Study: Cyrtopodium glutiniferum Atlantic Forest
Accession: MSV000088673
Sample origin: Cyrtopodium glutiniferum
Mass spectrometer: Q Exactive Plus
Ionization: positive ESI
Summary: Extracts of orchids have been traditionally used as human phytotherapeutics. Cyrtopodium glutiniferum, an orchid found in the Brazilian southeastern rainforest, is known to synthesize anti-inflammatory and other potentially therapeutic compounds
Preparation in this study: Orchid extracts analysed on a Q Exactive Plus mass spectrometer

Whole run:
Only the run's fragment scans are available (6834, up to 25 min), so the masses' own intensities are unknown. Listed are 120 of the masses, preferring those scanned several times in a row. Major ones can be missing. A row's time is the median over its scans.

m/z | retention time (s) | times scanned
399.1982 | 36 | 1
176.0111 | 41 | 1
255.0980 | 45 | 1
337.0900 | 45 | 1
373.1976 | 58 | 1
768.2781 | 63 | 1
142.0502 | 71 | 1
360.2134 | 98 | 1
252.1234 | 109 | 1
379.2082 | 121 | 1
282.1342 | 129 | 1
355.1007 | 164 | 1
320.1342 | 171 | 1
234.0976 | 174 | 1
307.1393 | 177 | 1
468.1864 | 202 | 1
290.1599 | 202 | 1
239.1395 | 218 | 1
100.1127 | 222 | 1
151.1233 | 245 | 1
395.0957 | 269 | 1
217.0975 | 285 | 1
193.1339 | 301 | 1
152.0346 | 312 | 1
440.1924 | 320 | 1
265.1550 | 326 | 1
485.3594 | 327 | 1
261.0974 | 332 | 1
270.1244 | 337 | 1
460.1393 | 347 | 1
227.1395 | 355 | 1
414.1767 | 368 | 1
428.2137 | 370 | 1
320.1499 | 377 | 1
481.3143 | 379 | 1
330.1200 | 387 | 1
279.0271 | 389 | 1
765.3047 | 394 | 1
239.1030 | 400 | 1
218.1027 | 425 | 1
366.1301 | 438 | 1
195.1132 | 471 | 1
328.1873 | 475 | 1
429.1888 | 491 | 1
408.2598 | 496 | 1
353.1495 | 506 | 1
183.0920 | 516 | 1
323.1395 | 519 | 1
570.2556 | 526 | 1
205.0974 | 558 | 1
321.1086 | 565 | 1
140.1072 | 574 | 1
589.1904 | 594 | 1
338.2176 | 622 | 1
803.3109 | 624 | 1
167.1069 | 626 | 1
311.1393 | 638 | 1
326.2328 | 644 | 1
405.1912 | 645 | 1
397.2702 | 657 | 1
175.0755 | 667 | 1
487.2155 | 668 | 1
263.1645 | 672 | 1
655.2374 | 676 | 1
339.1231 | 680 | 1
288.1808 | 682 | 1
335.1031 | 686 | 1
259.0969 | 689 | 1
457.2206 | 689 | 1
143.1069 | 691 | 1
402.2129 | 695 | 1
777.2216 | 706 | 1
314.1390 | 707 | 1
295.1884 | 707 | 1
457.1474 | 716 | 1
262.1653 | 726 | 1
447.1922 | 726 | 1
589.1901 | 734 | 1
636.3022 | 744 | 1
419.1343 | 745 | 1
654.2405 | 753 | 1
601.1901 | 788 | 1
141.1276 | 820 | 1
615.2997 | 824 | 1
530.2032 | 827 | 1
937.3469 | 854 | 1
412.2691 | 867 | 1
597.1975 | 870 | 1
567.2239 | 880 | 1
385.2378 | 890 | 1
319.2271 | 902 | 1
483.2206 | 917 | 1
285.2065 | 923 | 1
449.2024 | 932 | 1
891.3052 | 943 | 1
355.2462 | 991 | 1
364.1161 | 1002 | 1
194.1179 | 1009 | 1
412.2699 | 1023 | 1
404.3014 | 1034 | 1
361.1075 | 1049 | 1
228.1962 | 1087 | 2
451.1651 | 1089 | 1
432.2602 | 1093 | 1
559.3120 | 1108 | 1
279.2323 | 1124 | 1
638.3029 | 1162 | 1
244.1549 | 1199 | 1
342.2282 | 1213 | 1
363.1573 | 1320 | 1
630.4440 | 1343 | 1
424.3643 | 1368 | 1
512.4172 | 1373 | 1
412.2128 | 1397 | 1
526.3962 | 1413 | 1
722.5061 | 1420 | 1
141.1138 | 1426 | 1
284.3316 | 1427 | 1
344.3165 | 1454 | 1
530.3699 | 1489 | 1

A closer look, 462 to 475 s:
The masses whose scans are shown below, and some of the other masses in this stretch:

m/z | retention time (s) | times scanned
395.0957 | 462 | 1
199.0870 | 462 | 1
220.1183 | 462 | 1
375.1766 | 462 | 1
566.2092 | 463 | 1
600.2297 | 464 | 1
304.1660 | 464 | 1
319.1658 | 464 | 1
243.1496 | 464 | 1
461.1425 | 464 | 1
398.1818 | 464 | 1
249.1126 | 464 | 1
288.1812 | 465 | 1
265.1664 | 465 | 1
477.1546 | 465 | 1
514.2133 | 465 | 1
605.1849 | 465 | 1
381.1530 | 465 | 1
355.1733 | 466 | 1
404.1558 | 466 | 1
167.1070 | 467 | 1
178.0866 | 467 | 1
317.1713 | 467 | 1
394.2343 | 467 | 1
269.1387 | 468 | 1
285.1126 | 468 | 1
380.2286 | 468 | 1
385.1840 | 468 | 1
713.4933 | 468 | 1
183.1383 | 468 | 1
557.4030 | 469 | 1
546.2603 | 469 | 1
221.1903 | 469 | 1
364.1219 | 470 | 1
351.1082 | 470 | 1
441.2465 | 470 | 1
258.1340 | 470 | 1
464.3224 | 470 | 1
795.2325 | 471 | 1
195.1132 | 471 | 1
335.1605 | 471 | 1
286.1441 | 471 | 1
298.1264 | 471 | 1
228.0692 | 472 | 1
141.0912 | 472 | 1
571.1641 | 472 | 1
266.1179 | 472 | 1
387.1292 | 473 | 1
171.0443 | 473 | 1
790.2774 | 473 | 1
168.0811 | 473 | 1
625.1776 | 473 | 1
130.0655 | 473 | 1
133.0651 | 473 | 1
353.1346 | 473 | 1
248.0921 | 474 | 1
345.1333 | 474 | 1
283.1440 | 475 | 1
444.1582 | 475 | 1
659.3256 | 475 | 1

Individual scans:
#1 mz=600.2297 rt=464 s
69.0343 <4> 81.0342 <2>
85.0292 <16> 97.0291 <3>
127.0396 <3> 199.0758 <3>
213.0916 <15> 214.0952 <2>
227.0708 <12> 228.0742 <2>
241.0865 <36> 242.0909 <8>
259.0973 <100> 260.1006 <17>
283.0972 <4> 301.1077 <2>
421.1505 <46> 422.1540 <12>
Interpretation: Likely formula C27H34O14 ([M+NH4]+, ion C27H38NO14+).
Fragment ions:
  69.0343 C4H5O+
  85.0292 C4H5O2+
  213.0916 C14H13O2+
  227.0708 C14H11O3+
  241.0865 C15H13O3+
  259.0973 C15H15O4+
  421.1505 C21H25O9+ (loss of C6H13NO5)

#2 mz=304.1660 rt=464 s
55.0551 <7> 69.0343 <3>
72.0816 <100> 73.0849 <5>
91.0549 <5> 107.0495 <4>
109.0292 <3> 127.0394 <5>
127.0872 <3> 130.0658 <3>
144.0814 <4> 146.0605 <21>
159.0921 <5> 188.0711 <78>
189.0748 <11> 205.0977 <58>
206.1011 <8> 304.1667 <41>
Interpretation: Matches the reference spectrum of Val-trp. Formula C16H21N3O3, ion [M+H]+, structure CC(C)C(N)C(=O)NC(Cc1c[nH]c2ccccc12)C(=O)O. Regioisomers cannot be ruled out by MS2. (Organic acids and derivatives > Carboxylic acids and derivatives).
Fragment ions:
  55.0551 C4H7+
  72.0816 C4H10N+ valine immonium
  127.0872 C6H11N2O+ (loss of C10H11NO2)
  130.0658 C9H8N+ indolylmethyl (quinolinium)
  144.0814 C10H10N+ (loss of C6H12N2O3)
  146.0605 C9H8NO+ (loss of C7H14N2O2)
  159.0921 C10H11N2+ tryptophan immonium
  188.0711 C11H10NO2+ (loss of C5H12N2O)
  205.0977 C11H13N2O2+ (loss of C5H9NO)
  304.1667 C16H22N3O3+ precursor

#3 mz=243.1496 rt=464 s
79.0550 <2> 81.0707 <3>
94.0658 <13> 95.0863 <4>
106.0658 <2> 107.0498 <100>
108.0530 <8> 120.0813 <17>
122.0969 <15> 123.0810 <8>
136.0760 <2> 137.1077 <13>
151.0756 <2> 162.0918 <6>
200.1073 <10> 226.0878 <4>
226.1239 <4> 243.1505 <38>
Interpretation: Ion formula C15H19N2O+; adduct and structure open.
Fragment ions:
  94.0658 C6H8N+ (loss of C9H11NO)
  107.0498 C7H7O+ (loss of C8H12N2)
  120.0813 C8H10N+ (loss of C7H9NO)
  122.0969 C8H12N+ (loss of C7H7NO)
  123.0810 C8H11O+ (loss of C7H8N2)
  137.1077 C8H13N2+ (loss of C7H6O)
  162.0918 C10H12NO+ (loss of C5H7N)
  200.1073 C13H14NO+ (loss of C2H5N)
  243.1505 C15H19N2O+ precursor

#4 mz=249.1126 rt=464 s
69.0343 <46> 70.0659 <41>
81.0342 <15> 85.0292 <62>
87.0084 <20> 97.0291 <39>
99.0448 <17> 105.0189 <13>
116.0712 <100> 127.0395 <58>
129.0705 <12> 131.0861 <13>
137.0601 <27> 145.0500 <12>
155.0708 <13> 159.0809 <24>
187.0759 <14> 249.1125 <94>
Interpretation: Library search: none. No confident formula. Small ions: 159.0809 C11H11O+, 155.0708 C8H11O3+, 145.0500 C6H9O4+, 131.0861 C10H11+, 129.0705 C10H9+, 127.0395 C6H7O3+, 116.0712 C5H10NO2+, 105.0189 C3H5O4+, 99.0448 C5H7O2+, 97.0291 C5H5O2+, 87.0084 C3H3O3+, 85.0292 C4H5O2+, 81.0342 C5H5O+, 70.0659 C4H8N+, 69.0343 C4H5O+.

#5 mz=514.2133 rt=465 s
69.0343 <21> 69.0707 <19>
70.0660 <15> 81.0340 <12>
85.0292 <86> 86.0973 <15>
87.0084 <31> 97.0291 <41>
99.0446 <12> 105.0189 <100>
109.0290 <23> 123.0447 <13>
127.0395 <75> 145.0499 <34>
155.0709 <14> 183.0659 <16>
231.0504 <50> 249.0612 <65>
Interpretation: Likely formula C20H32O14 ([M+NH4]+, ion C20H36NO14+).
Fragment ions:
  69.0343 C4H5O+
  69.0707 C5H9+
  81.0340 C5H5O+
  85.0292 C4H5O2+
  87.0084 C3H3O3+
  97.0291 C5H5O2+
  99.0446 C5H7O2+
  105.0189 C3H5O4+
  109.0290 C6H5O2+
  123.0447 C7H7O2+
  127.0395 C6H7O3+
  145.0499 C6H9O4+
  155.0709 C8H11O3+
  183.0659 C9H11O4+
  231.0504 C9H11O7+
  249.0612 C9H13O8+

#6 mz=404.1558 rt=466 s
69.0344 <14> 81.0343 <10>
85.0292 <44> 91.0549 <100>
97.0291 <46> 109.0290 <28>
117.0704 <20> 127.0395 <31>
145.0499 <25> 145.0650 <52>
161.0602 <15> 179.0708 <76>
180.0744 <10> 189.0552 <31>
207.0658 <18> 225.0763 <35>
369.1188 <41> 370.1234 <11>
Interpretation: Likely formula C17H22O10 ([M+NH4]+, ion C17H26NO10+).
Fragment ions:
  69.0344 C4H5O+
  81.0343 C5H5O+
  85.0292 C4H5O2+
  91.0549 C7H7+
  97.0291 C5H5O2+
  109.0290 C6H5O2+
  117.0704 C9H9+
  127.0395 C6H7O3+
  145.0499 C6H9O4+
  145.0650 C10H9O+
  161.0602 C10H9O2+
  179.0708 C10H11O3+
  189.0552 C11H9O3+
  207.0658 C11H11O4+ (loss of C6H15NO6)
  225.0763 C11H13O5+ (loss of C6H13NO5)
  369.1188 C17H21O9+ (loss of H2O + NH3)

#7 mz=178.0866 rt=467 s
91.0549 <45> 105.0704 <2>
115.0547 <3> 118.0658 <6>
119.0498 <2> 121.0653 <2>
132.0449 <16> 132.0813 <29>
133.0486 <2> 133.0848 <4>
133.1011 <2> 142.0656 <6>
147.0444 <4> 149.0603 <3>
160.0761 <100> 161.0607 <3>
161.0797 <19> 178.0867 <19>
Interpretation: Level 3: related to the [M+H]+ ion of N-Methylanthranilic Acid, CNc1ccccc1C(=O)O, with +C2H2 (+26.0157 Da). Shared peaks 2, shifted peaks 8. Ion C10H12NO2+, neutral C10H11NO2. Reads as C2H2 more (two carbons and a double bond). The link is tentative.
Fragment ions:
  91.0549 C7H7+ (loss of C3H5NO2)
  105.0704 C8H9+ (loss of C2H3NO2)
  115.0547 C9H7+ (loss of CH5NO2)
  121.0653 C8H9O+ (loss of C2H3NO)
  132.0449 C8H6NO+ (loss of C2H6O)
  132.0813 C9H10N+ (loss of CH2O2)
  142.0656 C10H8N+ (loss of 2 H2O)
  160.0761 C10H10NO+ (loss of H2O)
  178.0867 C10H12NO2+ precursor

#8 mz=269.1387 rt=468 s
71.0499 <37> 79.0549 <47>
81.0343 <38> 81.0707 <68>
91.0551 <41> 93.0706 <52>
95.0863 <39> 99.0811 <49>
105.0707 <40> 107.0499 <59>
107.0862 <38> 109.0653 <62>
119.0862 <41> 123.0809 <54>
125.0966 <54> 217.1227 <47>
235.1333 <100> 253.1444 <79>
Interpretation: Ion formula C14H21O5+; adduct and structure open.
Fragment ions:
  71.0499 C4H7O+ (loss of C10H14O4)
  79.0549 C6H7+ (loss of C8H14O5)
  81.0343 C5H5O+ (loss of C9H16O4)
  81.0707 C6H9+ (loss of C8H12O5)
  91.0551 C7H7+ (loss of C7H14O5)
  93.0706 C7H9+ (loss of C7H12O5)
  95.0863 C7H11+ (loss of C7H10O5)
  99.0811 C6H11O+ (loss of C8H10O4)
  105.0707 C8H9+ (loss of C6H12O5)
  107.0499 C7H7O+ (loss of C7H14O4)
  107.0862 C8H11+ (loss of C6H10O5)
  109.0653 C7H9O+ (loss of C7H12O4)
  119.0862 C9H11+ (loss of C5H10O5)
  123.0809 C8H11O+ (loss of C6H10O4)
  125.0966 C8H13O+ (loss of C6H8O4)

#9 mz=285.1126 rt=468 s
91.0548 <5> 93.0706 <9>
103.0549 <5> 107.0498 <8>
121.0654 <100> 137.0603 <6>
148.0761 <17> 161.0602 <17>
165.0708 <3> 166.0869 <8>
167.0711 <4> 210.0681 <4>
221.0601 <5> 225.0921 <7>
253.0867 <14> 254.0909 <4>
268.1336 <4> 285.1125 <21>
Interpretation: Likely formula C17H16O4 ([M+H]+, ion C17H17O4+).
Fragment ions:
  91.0548 C7H7+ (loss of C10H10O4)
  93.0706 C7H9+ (loss of C10H8O4)
  103.0549 C8H7+ (loss of C9H10O4)
  107.0498 C7H7O+ (loss of C10H10O3)
  121.0654 C8H9O+ (loss of C9H8O3)
  137.0603 C8H9O2+ (loss of C9H8O2)
  161.0602 C10H9O2+ (loss of C7H8O2)
  167.0711 C9H11O3+ (loss of C8H6O)
  221.0601 C15H9O2+
  225.0921 C15H13O2+ (loss of C2H4O2)
  253.0867 C16H13O3+ (loss of CH4O)
  285.1125 C17H17O4+ precursor

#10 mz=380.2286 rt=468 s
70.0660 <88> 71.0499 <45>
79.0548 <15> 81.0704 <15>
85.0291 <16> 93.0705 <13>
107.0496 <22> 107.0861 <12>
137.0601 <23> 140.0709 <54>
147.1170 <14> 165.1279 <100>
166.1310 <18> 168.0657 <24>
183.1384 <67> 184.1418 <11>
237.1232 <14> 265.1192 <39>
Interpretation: Ion formula C17H34NO8+; adduct and structure open.
Fragment ions:
  71.0499 C4H7O+
  79.0548 C6H7+
  81.0704 C6H9+
  85.0291 C4H5O2+
  93.0705 C7H9+
  107.0496 C7H7O+
  107.0861 C8H11+
  137.0601 C8H9O2+
  147.1170 C11H15+
  165.1279 C11H17O+
  168.0657 C8H10NO3+
  183.1384 C11H19O2+ (loss of C6H15NO6)

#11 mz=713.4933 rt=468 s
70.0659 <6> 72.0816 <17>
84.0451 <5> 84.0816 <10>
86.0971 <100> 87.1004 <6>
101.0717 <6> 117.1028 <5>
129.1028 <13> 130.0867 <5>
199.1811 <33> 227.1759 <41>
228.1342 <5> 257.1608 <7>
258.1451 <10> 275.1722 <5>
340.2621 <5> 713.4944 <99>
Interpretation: Ion formula C34H65N8O8+; adduct and structure open. Likely class: Carboxylic acids and derivatives.
Fragment ions:
  70.0659 C4H8N+
  72.0816 C4H10N+
  84.0451 C4H6NO+
  84.0816 C5H10N+
  86.0971 C5H12N+
  101.0717 C4H9N2O+
  117.1028 C5H13N2O+
  129.1028 C6H13N2O+
  130.0867 C6H12NO2+
  199.1811 C11H23N2O+
  227.1759 C12H23N2O2+
  258.1451 C9H18N6O3+•
  275.1722 C11H23N4O4+
  340.2621 C18H34N3O3+
  713.4944 C34H65N8O8+ precursor

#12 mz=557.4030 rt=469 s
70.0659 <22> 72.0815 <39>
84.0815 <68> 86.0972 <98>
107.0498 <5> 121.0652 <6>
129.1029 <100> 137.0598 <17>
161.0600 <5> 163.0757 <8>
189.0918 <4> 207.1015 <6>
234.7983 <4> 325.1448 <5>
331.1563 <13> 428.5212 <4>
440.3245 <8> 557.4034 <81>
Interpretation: Likely formula C27H52N6O6 ([M+H]+, ion C27H53N6O6+).
Fragment ions:
  70.0659 C4H8N+
  72.0815 C4H10N+
  84.0815 C5H10N+
  86.0972 C5H12N+
  107.0498 C7H7O+
  121.0652 C8H9O+
  129.1029 C6H13N2O+
  137.0598 C8H9O2+
  161.0600 C10H9O2+
  163.0757 C10H11O2+
  189.0918 C12H13O2+
  440.3245 C22H42N5O4+ (loss of C5H11NO2)
  557.4034 C27H53N6O6+ precursor

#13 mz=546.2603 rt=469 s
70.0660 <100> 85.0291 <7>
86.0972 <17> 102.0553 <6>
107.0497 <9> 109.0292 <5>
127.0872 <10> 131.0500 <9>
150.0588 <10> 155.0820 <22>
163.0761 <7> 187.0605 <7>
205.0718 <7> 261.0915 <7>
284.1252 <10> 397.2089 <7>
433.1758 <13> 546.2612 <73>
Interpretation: Likely formula C23H39N5O8S ([M+H]+, ion C23H40N5O8S+). Likely class: Polypeptides.
Fragment ions:
  70.0660 C4H8N+
  85.0291 C4H5O2+
  86.0972 C5H12N+
  102.0553 C4H8NO2+
  107.0497 C7H7O+
  109.0292 C6H5O2+
  127.0872 C6H11N2O+
  131.0500 C9H7O+
  150.0588 C5H12NO2S+
  155.0820 C7H11N2O2+
  163.0761 C10H11O2+
  187.0605 C8H11O5+
  205.0718 C8H13O6+
  284.1252 C12H18N3O5+
  397.2089 C18H29N4O6+ (loss of C5H11NO2S)
  546.2612 C23H40N5O8S+ precursor

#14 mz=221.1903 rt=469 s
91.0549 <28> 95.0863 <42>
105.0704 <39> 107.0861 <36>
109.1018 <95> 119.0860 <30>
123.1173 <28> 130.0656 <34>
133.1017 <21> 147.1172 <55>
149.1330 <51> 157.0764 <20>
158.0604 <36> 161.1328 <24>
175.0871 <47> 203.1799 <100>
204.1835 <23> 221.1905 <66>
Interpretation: Likely formula C15H24O ([M+H]+, ion C15H25O+).
Candidates for C15H24O [M+H]+, with the chance of each:
  b-Caryophyllene oxide, C=C1CCC2OC2(C)CCC2C1CC2(C)C (16%)
  8,9-Epoxycedrane, CC1CCC2C(C)(C)C3CC12CC1OC13C (4%)
  other (80%)
Fragment ions:
  91.0549 C7H7+ (loss of C8H18O)
  95.0863 C7H11+ (loss of C8H14O)
  105.0704 C8H9+ (loss of C7H16O)
  107.0861 C8H11+ (loss of C7H14O)
  109.1018 C8H13+ (loss of C7H12O)
  119.0860 C9H11+ (loss of C6H14O)
  123.1173 C9H15+ (loss of C6H10O)
  133.1017 C10H13+ (loss of C5H12O)
  147.1172 C11H15+ (loss of C4H10O)
  149.1330 C11H17+ (loss of C4H8O)
  161.1328 C12H17+ (loss of C3H8O)
  203.1799 C15H23+ (loss of H2O)
  221.1905 C15H25O+ precursor

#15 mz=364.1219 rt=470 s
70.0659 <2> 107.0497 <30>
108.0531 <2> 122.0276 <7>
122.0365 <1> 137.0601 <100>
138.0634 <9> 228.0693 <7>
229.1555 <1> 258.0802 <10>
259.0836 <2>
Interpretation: Likely formula C18H21NO5S ([M+H]+, ion C18H22NO5S+).
Fragment ions:
  107.0497 C7H7O+
  122.0276 C3H8NO2S+
  137.0601 C8H9O2+
  228.0693 C10H14NO3S+ (loss of C8H8O2)
  258.0802 C11H16NO4S+ (loss of C7H6O)

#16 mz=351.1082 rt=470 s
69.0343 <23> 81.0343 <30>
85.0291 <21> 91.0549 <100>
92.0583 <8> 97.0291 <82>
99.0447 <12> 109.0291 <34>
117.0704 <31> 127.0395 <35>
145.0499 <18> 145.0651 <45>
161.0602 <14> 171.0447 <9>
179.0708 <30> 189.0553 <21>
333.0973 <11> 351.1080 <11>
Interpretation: Comes out with scan 6, and the two masses fit one molecule, C17H22O10, as [M+NH4]+ there and [M+H-2H2O]+ here. That would make the ion C17H19O8+.
Fragment ions:
  69.0343 C4H5O+
  81.0343 C5H5O+
  85.0291 C4H5O2+
  91.0549 C7H7+
  97.0291 C5H5O2+
  99.0447 C5H7O2+
  109.0291 C6H5O2+
  117.0704 C9H9+
  127.0395 C6H7O3+
  145.0499 C6H9O4+
  145.0651 C10H9O+
  161.0602 C10H9O2+ (loss of C7H10O6)
  171.0447 C11H7O2+ (loss of C6H12O6)
  179.0708 C10H11O3+ (loss of C7H8O5)
  189.0553 C11H9O3+ (loss of C6H10O5)
  351.1080 C17H19O8+ precursor

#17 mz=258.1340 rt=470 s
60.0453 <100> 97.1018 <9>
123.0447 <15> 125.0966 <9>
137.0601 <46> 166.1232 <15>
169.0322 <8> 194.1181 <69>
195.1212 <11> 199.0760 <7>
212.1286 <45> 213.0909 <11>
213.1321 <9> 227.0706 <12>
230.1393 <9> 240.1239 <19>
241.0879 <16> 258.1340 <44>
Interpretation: Ion formula C12H20NO5+; adduct and structure open.
Candidates for C12H21NO6 [M+H-H2O]+, with the chance of each:
  O=C(O)CCCCCCCC(=O)NC(CO)C(=O)O (in silico) (21%)
  other (79%)
Fragment ions:
  60.0453 C2H6NO+ (loss of C10H14O4)
  97.1018 C7H13+ (loss of C5H7NO5)
  123.0447 C7H7O2+ (loss of C5H13NO3)
  125.0966 C8H13O+ (loss of C4H7NO4)
  137.0601 C8H9O2+ (loss of C4H11NO3)
  166.1232 C10H16NO+ (loss of C2H4O4)
  194.1181 C11H16NO2+ (loss of CH2O2 + H2O)
  212.1286 C11H18NO3+ (loss of CH2O2)
  230.1393 C11H20NO4+ (loss of CO)
  240.1239 C12H18NO4+ (loss of H2O)
  258.1340 C12H20NO5+ precursor

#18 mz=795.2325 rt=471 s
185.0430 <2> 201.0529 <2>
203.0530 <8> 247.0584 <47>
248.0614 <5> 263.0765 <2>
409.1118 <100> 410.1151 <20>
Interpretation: Appears at about the same time as scan 6, and the two masses fit one molecule, C17H22O10, as [M+NH4]+ there and [2M+Na]+ here. The ion is then C34H44NaO20+.
Fragment ions:
  203.0530 C6H12NaO6+
  247.0584 C11H12NaO5+
  409.1118 C17H22NaO10+

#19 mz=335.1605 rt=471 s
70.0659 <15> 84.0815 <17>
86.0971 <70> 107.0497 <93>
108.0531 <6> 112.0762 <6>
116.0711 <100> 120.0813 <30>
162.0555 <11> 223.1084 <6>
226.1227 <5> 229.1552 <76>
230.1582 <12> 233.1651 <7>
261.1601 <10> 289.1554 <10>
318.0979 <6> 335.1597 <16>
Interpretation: Likely formula C17H22N2O5 ([M+H]+, ion C17H23N2O5+). Likely class: Carboxylic acids and derivatives.
Fragment ions:
  70.0659 C4H8N+
  84.0815 C5H10N+
  86.0971 C5H12N+
  107.0497 C7H7O+
  112.0762 C6H10NO+
  116.0711 C5H10NO2+
  120.0813 C8H10N+
  162.0555 C9H8NO2+ (loss of C8H15NO3)
  223.1084 C11H15N2O3+ (loss of C6H8O2)
  233.1651 C14H21N2O+ (loss of C3H2O4)
  261.1601 C15H21N2O2+ (loss of C2H2O3)
  289.1554 C16H21N2O3+ (loss of CH2O2)
  335.1597 C17H23N2O5+ precursor

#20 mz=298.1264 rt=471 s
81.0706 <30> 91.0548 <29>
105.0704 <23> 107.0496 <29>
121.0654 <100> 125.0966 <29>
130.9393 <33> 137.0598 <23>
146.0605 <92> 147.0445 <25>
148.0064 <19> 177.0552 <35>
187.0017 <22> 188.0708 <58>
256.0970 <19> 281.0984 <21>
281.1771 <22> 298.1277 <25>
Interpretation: Likely formula C12H21NO6 ([M+Na]+, ion C12H21NNaO6+). Another ion of the same compound would help confirm this.
Fragment ions:
  81.0706 C6H9+
  91.0548 C7H7+
  105.0704 C8H9+
  107.0496 C7H7O+
  121.0654 C8H9O+
  125.0966 C8H13O+ (loss of C4H8NNaO5)
  137.0598 C8H9O2+
  146.0605 C9H8NO+
  147.0445 C9H7O2+
  177.0552 C10H9O3+
  188.0708 C11H10NO2+
  298.1277 C12H21NNaO6+ precursor

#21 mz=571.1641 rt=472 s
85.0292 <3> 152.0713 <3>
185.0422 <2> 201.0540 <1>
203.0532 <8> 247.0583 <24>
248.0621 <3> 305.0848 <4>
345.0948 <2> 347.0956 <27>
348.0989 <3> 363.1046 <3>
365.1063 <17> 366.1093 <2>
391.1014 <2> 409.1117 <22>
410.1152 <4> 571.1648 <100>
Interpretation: Likely formula C23H32O15 ([M+Na]+, ion C23H32NaO15+).
Fragment ions:
  85.0292 C4H5O2+
  185.0422 C6H10NaO5+
  201.0540 C10H10NaO3+
  203.0532 C6H12NaO6+
  247.0583 C11H12NaO5+
  347.0956 C12H20NaO10+
  365.1063 C12H22NaO11+
  391.1014 C17H20NaO9+ (loss of C6H12O6)
  409.1117 C17H22NaO10+ (loss of C6H10O5)
  571.1648 C23H32NaO15+ precursor

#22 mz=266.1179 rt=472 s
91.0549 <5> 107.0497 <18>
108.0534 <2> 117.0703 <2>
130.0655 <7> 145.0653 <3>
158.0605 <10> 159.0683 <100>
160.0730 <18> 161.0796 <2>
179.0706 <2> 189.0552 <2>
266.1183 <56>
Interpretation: Likely formula C17H15NO2 ([M+H]+, ion C17H16NO2+).
Fragment ions:
  91.0549 C7H7+ (loss of C10H9NO2)
  107.0497 C7H7O+ (loss of C10H9NO)
  130.0655 C9H8N+ (loss of C8H8O2)
  158.0605 C10H8NO+ (loss of C7H8O)
  159.0683 C10H9NO+•
  266.1183 C17H16NO2+ precursor

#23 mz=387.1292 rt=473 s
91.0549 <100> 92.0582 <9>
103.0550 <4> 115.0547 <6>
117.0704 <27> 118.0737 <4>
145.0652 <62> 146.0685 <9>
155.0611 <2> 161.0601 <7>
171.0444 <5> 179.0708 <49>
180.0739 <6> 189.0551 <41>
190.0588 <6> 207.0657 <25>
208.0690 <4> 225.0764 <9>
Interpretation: Likely formula C17H22O10 ([M+H]+, ion C17H23O10+).
Fragment ions:
  91.0549 C7H7+
  103.0550 C8H7+
  115.0547 C9H7+
  117.0704 C9H9+
  145.0652 C10H9O+
  161.0601 C10H9O2+
  171.0444 C11H7O2+
  179.0708 C10H11O3+
  189.0551 C11H9O3+ (loss of C6H14O7)
  207.0657 C11H11O4+ (loss of C6H12O6)
  225.0764 C11H13O5+ (loss of C6H10O5)

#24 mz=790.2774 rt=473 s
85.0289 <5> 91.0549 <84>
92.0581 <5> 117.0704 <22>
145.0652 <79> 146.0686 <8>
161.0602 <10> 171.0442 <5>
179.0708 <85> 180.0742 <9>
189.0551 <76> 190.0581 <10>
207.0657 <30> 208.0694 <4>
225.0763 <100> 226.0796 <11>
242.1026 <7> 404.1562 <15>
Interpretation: Elutes with scan 23, and together they fit one molecule, C17H22O10, as [M+H]+ there and [2M+NH4]+ here. So this ion is probably C34H48NO20+.
Fragment ions:
  85.0289 C4H5O2+
  91.0549 C7H7+
  117.0704 C9H9+
  145.0652 C10H9O+
  161.0602 C10H9O2+
  171.0442 C11H7O2+
  179.0708 C10H11O3+
  189.0551 C11H9O3+
  207.0657 C11H11O4+
  225.0763 C11H13O5+
  242.1026 C11H16NO5+
  404.1562 C17H26NO10+

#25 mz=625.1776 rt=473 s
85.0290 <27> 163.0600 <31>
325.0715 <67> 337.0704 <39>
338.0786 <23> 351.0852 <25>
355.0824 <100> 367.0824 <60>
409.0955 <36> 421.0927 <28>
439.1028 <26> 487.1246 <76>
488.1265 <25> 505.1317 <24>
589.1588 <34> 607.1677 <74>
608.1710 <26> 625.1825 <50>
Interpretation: C28H24F3N8O6+ fits the precursor's mass; [M+H]+ of C28H23F3N8O6. Structure not assigned.
Fragment ions:
  85.0290 C4H5O2+
  163.0600 C6H11O5+
  589.1588 C28H20F3N8O4+ (loss of 2 H2O)
  607.1677 C28H22F3N8O5+ (loss of H2O)
  625.1825 C28H24F3N8O6+ precursor

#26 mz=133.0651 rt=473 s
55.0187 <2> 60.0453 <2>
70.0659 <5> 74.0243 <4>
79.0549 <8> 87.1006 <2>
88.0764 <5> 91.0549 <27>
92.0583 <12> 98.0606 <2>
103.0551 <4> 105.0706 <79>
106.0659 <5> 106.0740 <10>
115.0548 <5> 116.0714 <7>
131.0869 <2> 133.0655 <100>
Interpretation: Ion formula C9H9O+; adduct and structure open.
Fragment ions:
  79.0549 C6H7+ (loss of C3H2O)
  91.0549 C7H7+ (loss of C2H2O)
  103.0551 C8H7+ (loss of CH2O)
  105.0706 C8H9+ (loss of CO)
  115.0548 C9H7+ (loss of H2O)
  133.0655 C9H9O+ precursor

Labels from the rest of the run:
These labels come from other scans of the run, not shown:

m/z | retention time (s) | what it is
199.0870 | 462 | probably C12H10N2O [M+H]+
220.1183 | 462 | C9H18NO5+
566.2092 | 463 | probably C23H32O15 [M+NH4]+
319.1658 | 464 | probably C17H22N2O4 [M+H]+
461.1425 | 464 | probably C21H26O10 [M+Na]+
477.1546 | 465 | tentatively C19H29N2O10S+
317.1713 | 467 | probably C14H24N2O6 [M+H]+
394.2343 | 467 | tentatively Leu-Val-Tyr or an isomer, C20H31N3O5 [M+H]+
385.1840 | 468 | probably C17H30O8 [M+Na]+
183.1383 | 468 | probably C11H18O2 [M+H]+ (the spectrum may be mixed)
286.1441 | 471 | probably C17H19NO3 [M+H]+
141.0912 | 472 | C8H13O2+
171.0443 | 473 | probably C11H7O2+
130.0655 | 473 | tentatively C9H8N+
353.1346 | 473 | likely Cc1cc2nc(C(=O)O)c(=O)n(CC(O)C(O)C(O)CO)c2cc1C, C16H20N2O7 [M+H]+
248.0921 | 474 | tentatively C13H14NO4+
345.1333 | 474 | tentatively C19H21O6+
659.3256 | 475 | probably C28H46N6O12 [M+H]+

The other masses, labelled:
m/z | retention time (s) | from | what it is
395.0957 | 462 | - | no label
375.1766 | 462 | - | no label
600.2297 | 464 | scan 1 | probably C27H34O14 [M+NH4]+
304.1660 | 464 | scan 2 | putatively Val-trp, C16H21N3O3 [M+H]+
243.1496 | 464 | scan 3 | C15H19N2O+
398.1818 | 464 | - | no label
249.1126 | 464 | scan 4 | no label
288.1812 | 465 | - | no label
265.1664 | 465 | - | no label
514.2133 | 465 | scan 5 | probably C20H32O14 [M+NH4]+
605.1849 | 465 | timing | probably [M+Na]+ of the molecule that gives 600.2297 (C27H34O14)
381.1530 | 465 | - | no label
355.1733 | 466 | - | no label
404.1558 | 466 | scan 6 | probably C17H22O10 [M+NH4]+
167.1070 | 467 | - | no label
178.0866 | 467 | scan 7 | probably C10H11NO2 [M+H]+
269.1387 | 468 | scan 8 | C14H21O5+
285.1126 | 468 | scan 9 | probably C17H16O4 [M+H]+
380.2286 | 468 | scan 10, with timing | probably [M+NH4]+ of the molecule that gives 385.1840 (C17H30O8)
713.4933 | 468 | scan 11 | C34H65N8O8+
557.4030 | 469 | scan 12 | probably C27H52N6O6 [M+H]+
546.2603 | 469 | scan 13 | probably C23H39N5O8S [M+H]+
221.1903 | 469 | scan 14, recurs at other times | probably C15H24O [M+H]+ (perhaps background, or a peak's tail)
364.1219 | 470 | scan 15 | probably C18H21NO5S [M+H]+
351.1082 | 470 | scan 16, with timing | probably [M+H-2H2O]+ of the molecule that gives 404.1558 (C17H22O10)
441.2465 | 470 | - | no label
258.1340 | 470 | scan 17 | C12H20NO5+
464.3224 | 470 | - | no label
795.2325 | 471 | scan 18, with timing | probably [2M+Na]+ of the molecule that gives 387.1292 (C17H22O10)
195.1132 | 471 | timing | probably [M+NH4]+ of the molecule that gives 178.0866 (C10H11NO2)
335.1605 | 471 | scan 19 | probably C17H22N2O5 [M+H]+
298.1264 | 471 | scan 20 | probably C12H21NO6 [M+Na]+
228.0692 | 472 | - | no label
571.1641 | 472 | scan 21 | probably C23H32O15 [M+Na]+
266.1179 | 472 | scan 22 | probably C17H15NO2 [M+H]+
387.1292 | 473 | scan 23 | probably C17H22O10 [M+H]+
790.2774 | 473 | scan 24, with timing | probably [2M+NH4]+ of the molecule that gives 387.1292 (C17H22O10)
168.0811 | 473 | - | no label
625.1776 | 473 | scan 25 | probably C28H23F3N8O6 [M+H]+
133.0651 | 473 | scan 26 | C9H9O+
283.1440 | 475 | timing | probably [M+NH4]+ of the molecule that gives 266.1179 (C17H15NO2)
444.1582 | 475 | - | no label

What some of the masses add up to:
- At 464 s, 2 masses probably come from one molecule, C27H34O14: 600.2297 [M+NH4]+ and 605.1849 [M+Na]+.
- At 466 s, 2 masses probably come from one molecule, C17H22O10: 404.1558 [M+NH4]+ and 351.1082 [M+H-2H2O]+.
- At 467 s, 2 masses probably come from one molecule, C10H11NO2: 178.0866 [M+H]+ and 195.1132 [M+NH4]+.
- At 468 s, 2 masses probably come from one molecule, C17H30O8: 385.1840 [M+Na]+ and 380.2286 [M+NH4]+.
- At 472 s, 2 masses probably come from one molecule, C17H15NO2: 266.1179 [M+H]+ and 283.1440 [M+NH4]+.
- At 473 s, 3 masses probably come from one molecule, C17H22O10: 387.1292 [M+H]+, 795.2325 [2M+Na]+ and 790.2774 [2M+NH4]+.